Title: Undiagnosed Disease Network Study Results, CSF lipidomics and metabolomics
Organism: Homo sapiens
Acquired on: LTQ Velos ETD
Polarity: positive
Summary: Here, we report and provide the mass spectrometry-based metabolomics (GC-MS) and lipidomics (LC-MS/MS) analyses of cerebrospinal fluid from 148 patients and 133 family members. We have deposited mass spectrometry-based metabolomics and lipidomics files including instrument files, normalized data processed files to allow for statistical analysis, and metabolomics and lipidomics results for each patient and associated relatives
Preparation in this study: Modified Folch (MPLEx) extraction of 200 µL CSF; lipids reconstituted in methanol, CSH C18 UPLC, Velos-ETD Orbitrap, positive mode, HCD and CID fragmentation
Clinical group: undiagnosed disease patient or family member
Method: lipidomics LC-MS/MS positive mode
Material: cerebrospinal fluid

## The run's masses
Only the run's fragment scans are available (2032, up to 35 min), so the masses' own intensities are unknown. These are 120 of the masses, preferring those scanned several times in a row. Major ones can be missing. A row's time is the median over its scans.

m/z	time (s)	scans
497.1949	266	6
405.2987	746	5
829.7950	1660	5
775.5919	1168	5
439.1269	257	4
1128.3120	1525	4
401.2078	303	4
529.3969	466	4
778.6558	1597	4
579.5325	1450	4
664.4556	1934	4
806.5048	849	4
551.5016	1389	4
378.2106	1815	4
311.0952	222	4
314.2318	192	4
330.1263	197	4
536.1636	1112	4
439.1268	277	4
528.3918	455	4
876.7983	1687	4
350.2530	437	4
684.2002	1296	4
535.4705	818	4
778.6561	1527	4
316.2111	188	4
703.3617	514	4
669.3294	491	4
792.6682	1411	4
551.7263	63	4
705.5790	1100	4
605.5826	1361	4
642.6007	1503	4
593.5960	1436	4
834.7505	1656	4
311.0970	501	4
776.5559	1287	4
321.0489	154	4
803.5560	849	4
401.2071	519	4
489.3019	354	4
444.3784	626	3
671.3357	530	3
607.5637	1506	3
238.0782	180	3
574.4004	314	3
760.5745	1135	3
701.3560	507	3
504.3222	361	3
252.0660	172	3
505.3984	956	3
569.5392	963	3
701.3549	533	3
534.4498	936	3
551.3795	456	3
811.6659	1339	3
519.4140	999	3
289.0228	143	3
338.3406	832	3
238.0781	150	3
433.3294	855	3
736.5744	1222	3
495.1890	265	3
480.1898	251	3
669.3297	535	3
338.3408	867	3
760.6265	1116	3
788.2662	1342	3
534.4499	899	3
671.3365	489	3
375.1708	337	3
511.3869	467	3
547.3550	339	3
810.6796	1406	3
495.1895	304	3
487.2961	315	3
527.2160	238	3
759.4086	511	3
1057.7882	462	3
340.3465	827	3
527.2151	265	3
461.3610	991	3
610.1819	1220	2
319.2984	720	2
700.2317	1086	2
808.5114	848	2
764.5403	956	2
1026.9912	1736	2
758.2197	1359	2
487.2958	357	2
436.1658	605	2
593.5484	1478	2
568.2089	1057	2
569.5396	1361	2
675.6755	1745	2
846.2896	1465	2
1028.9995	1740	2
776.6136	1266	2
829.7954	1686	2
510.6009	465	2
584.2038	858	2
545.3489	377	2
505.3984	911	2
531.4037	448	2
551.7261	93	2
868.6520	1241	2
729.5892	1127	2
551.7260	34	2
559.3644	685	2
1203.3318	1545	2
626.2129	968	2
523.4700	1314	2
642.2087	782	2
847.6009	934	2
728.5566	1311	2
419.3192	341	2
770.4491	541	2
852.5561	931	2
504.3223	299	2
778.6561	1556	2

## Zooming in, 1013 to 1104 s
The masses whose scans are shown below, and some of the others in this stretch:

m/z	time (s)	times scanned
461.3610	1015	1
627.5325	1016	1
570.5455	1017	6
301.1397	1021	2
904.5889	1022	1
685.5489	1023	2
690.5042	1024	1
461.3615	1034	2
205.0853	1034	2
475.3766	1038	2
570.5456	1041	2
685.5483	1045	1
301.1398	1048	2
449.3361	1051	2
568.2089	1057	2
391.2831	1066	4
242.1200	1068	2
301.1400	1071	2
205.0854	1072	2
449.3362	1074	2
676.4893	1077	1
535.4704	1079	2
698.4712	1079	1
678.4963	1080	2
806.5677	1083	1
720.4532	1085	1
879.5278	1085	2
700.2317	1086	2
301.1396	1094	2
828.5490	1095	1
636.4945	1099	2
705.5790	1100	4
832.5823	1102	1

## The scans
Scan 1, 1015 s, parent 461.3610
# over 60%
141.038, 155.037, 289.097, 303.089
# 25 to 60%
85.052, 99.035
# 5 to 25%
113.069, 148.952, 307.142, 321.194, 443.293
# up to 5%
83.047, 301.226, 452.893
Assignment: Ion formula probably C29H49O4+. A better scan would help confirm this. Much of the strong signal is not assigned to this ion.

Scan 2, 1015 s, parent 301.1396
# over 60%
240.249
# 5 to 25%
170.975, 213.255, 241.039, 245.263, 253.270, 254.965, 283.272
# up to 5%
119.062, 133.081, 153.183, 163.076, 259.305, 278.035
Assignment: Composition C16H22NaO4+; not identified further. This ion alone may not settle the call.

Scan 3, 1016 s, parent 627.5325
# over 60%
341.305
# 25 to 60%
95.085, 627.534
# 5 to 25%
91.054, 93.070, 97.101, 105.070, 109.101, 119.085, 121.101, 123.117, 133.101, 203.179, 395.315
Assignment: Ion formula probably C41H71O4+.
Annotated peaks: 91.054 C7H7+; 93.070 C7H9+; 95.085 C7H11+; 97.101 C7H13+; 105.070 C8H9+; 109.101 C8H13+; 119.085 C9H11+; 121.101 C9H13+; 123.117 C9H15+; 133.101 C10H13+; 203.179 C15H23+; 341.305 C21H41O3+; 395.315 C24H43O4+; 627.534 C41H71O4+ (precursor)

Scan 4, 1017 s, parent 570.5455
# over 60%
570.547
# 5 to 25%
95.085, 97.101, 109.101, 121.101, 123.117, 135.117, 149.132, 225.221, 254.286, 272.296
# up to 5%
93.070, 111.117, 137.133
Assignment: Fragments with one fitting formula: 149.132 C11H17+, 137.133 C10H17+, 135.117 C10H15+, 123.117 C9H15+, 121.101 C9H13+, 111.117 C8H15+, 109.101 C8H13+, 97.101 C7H13+, 95.085 C7H11+, 93.070 C7H9+.

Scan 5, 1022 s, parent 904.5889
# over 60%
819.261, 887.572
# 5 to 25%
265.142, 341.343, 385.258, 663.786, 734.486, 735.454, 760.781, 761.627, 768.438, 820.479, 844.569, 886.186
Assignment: Ion formula probably C47H87NO13P+. A better scan would help confirm this.

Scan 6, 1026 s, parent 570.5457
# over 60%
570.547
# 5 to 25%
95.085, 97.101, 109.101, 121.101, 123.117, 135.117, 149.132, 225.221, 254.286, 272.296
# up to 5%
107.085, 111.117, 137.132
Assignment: Fragments with one fitting formula: 149.132 C11H17+, 137.132 C10H17+, 135.117 C10H15+, 123.117 C9H15+, 121.101 C9H13+, 111.117 C8H15+, 109.101 C8H13+, 107.085 C8H11+, 97.101 C7H13+, 95.085 C7H11+.

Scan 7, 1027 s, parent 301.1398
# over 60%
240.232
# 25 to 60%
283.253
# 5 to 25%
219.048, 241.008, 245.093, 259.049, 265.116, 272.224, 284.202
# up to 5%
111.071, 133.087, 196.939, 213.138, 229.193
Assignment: Composition C16H22NaO4+; not identified further. This ion alone may not settle the call.

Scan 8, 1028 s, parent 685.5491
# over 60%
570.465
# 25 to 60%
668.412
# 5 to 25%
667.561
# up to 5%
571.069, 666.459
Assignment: Formula candidates: C42H73N2O5+ 0.11; C40H78O6P+ 0.09.

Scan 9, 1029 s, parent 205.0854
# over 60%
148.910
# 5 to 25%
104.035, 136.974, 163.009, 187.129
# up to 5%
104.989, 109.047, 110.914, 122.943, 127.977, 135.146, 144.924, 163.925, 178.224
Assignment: Ion formula probably C12H13O3+. A better scan would help confirm this. Much of the strong signal is not assigned to this ion.

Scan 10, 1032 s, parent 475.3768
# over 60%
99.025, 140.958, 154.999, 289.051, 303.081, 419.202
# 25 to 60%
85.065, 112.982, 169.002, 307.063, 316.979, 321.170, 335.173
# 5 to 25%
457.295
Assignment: Ion formula probably C30H51O4+. A better scan would help confirm this. Much of the strong signal is not assigned to this ion.

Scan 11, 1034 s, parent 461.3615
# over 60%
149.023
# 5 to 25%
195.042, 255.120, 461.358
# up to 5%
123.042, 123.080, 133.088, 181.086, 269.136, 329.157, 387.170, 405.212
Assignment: Ion C29H49O4+, likely [M+H]+ of C29H48O4; structure open. (p = 0.91). Likely class: Benzene and substituted derivatives. A better scan would help confirm this.
Annotated peaks: 149.023 C8H5O3+; 461.358 C29H49O4+ (precursor)
Chance of each structure for C29H48O4 [M+H]+: 1-O-decyl 2-O-undecyl benzene-1,2-dicarboxylate, CCCCCCCCCCCOC(=O)c1ccccc1C(=O)OCCCCCCCCCC: 0.22; CCCCCCCCCCCCCCOC(=O)c1ccccc1C(=O)OC(C(C)C)C(C)C: 0.04; 2-O-heptan-2-yl 1-O-tetradecyl benzene-1,2-dicarboxylate, CCCCCCCCCCCCCCOC(=O)c1ccccc1C(=O)OC(C)CCCCC: 0.03; 1-O-decyl 2-O-(9-methyldecyl) benzene-1,2-dicarboxylate, CCCCCCCCCCOC(=O)c1ccccc1C(=O)OCCCCCCCCC(C)C: 0.03; something else: 0.68

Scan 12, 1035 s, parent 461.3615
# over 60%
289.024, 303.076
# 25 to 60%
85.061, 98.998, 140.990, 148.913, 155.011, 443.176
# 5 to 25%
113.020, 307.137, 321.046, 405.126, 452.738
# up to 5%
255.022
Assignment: Composition C29H49O4+; not identified further. A better scan would help confirm this. Much of the strong signal is not assigned to this ion.

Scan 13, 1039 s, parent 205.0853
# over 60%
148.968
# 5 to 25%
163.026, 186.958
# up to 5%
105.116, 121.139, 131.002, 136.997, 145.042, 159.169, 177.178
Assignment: Ion formula probably C12H13O3+. A better scan would help confirm this. Much of the strong signal is not assigned to this ion.

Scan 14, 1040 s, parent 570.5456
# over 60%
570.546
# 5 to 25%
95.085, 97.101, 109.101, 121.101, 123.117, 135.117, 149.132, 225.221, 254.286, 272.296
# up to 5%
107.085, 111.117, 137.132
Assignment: Fragments with one fitting formula: 149.132 C11H17+, 137.132 C10H17+, 135.117 C10H15+, 123.117 C9H15+, 121.101 C9H13+, 111.117 C8H15+, 109.101 C8H13+, 107.085 C8H11+, 97.101 C7H13+, 95.085 C7H11+.

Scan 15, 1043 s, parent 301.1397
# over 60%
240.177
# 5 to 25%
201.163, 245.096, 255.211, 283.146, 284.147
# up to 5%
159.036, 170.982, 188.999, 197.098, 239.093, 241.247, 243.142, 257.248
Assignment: Composition C16H22NaO4+; not identified further. This ion alone may not settle the call.

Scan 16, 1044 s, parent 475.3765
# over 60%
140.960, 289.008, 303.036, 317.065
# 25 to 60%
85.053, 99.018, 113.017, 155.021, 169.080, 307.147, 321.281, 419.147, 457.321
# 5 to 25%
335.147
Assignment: Composition C30H51O4+; not identified further. A better scan would help confirm this. Much of the strong signal is not assigned to this ion.

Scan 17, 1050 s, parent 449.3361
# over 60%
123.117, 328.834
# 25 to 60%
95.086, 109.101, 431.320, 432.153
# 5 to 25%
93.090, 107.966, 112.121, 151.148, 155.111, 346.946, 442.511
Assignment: Fragments with one fitting formula: 151.148 C11H19+, 123.117 C9H15+, 109.101 C8H13+, 95.086 C7H11+.

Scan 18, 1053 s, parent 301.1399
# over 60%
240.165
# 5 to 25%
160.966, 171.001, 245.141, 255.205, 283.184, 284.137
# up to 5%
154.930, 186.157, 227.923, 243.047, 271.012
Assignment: Composition C16H22NaO4+; not identified further. This ion alone may not settle the call.

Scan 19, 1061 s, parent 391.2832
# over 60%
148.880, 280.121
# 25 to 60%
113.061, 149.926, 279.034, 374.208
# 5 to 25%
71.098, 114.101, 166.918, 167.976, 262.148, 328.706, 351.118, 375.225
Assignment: Ion formula probably C24H39O4+. Much of the strong signal is not assigned to this ion.

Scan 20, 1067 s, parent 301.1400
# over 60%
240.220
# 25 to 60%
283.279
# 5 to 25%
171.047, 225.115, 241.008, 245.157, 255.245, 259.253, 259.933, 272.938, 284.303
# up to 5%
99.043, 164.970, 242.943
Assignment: Ion formula probably C16H22NaO4+. A better scan would help confirm this.

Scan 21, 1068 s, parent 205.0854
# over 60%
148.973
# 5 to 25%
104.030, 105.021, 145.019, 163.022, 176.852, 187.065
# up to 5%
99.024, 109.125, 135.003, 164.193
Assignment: Ion formula probably C12H13O3+. A better scan would help confirm this. Much of the strong signal is not assigned to this ion.

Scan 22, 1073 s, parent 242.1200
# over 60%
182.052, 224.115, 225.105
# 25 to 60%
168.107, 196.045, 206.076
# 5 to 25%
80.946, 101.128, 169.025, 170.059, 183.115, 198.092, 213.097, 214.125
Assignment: Neutral losses: CO to 214.125.

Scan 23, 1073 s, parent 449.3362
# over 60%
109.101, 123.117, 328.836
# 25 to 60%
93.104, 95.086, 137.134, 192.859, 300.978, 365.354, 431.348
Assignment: Ion formula probably C26H45N2O4+. A better scan would help confirm this.

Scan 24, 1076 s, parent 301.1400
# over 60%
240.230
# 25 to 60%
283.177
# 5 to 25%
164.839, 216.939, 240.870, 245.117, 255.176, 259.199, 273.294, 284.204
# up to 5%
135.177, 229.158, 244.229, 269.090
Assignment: Ion formula probably C16H22NaO4+. A better scan would help confirm this.

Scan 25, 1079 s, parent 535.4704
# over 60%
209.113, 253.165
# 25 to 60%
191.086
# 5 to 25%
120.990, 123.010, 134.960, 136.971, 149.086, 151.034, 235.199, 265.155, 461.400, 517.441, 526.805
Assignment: Ion formula probably C34H63O4+.

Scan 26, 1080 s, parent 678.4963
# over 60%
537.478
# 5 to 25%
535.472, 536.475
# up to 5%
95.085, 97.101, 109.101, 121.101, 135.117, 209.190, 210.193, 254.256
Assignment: Ion formula probably C36H71NO8P+. What was isolated is the M+2 isotope of that ion. (p = 0.81)

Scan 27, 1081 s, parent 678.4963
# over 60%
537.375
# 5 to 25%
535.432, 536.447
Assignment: Ion formula probably C36H71NO8P+. What was isolated is the M+2 isotope of that ion.

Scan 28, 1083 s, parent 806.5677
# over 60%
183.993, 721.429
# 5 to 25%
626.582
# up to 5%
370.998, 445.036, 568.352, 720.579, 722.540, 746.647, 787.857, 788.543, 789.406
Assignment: Ion formula probably C46H81NO8P+. A better scan would help confirm this.

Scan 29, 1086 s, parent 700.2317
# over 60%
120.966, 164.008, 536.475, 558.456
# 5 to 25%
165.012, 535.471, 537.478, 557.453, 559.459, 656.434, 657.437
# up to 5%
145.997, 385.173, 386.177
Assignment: Reads as siloxane background ion. A better scan would help confirm this. (p = 0.93)

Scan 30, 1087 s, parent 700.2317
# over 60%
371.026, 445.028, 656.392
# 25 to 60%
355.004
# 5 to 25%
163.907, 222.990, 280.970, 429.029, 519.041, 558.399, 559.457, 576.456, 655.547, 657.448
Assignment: Reads as siloxane background ion. A better scan would help confirm this. (p = 0.93)

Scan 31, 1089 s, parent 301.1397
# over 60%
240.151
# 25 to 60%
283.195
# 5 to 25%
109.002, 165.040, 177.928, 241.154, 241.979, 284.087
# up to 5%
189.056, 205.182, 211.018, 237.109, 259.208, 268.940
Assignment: Composition C16H22NaO4+; not identified further. This ion alone may not settle the call.

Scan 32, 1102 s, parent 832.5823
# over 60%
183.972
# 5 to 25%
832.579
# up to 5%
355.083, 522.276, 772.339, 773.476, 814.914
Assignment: Composition C48H83NO8P+; not identified further. A better scan would help confirm this. Much of the strong signal is not assigned to this ion.

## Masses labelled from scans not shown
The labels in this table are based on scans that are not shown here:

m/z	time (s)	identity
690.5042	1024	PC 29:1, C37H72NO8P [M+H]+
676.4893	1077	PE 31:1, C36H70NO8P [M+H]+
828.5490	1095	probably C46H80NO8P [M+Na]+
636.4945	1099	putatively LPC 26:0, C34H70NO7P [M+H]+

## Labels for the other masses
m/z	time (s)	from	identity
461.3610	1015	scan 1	tentatively C29H49O4+ (the spectrum may be mixed)
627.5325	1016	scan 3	tentatively C41H71O4+
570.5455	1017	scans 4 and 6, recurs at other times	no label (perhaps background, or a peak's tail)
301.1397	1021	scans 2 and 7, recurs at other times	probably C16H22NaO4+ (perhaps background, or a peak's tail)
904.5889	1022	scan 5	tentatively C47H87NO13P+
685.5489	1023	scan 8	no label
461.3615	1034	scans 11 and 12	probably C29H48O4 [M+H]+
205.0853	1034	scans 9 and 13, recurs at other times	tentatively C12H13O3+ (the spectrum may be mixed) (perhaps background, or a peak's tail)
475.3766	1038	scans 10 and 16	tentatively C30H51O4+ (the spectrum may be mixed)
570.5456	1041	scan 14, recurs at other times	no label (perhaps background, or a peak's tail)
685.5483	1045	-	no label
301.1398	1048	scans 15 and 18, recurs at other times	probably C16H22NaO4+ (perhaps background, or a peak's tail)
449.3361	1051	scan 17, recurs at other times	no label (perhaps background, or a peak's tail)
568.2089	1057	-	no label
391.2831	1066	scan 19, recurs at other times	tentatively C24H39O4+ (the spectrum may be mixed) (perhaps background, or a peak's tail)
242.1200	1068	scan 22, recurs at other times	no label (perhaps background, or a peak's tail)
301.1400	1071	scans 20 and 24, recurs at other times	tentatively C16H22NaO4+ (perhaps background, or a peak's tail)
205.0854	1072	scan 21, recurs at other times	tentatively C12H13O3+ (the spectrum may be mixed) (perhaps background, or a peak's tail)
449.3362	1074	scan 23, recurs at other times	tentatively C26H45N2O4+ (perhaps background, or a peak's tail)
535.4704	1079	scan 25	tentatively C34H63O4+
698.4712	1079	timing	probably [M+Na]+ of the molecule that gives 676.4893 (PE 31:1)
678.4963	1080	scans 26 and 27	perhaps an isotope peak of C36H71NO8P+
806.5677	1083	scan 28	tentatively C46H81NO8P+
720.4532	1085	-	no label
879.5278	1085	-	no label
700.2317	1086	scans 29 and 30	probably a siloxane background ion
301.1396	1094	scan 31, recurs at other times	probably C16H22NaO4+ (perhaps background, or a peak's tail)
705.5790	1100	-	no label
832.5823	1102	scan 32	probably C48H83NO8P+ (the spectrum may be mixed)

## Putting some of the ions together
- At 1077 s, 2 masses probably come from one molecule, PE 31:1 (C36H70NO8P): 676.4893 [M+H]+ and 698.4712 [M+Na]+.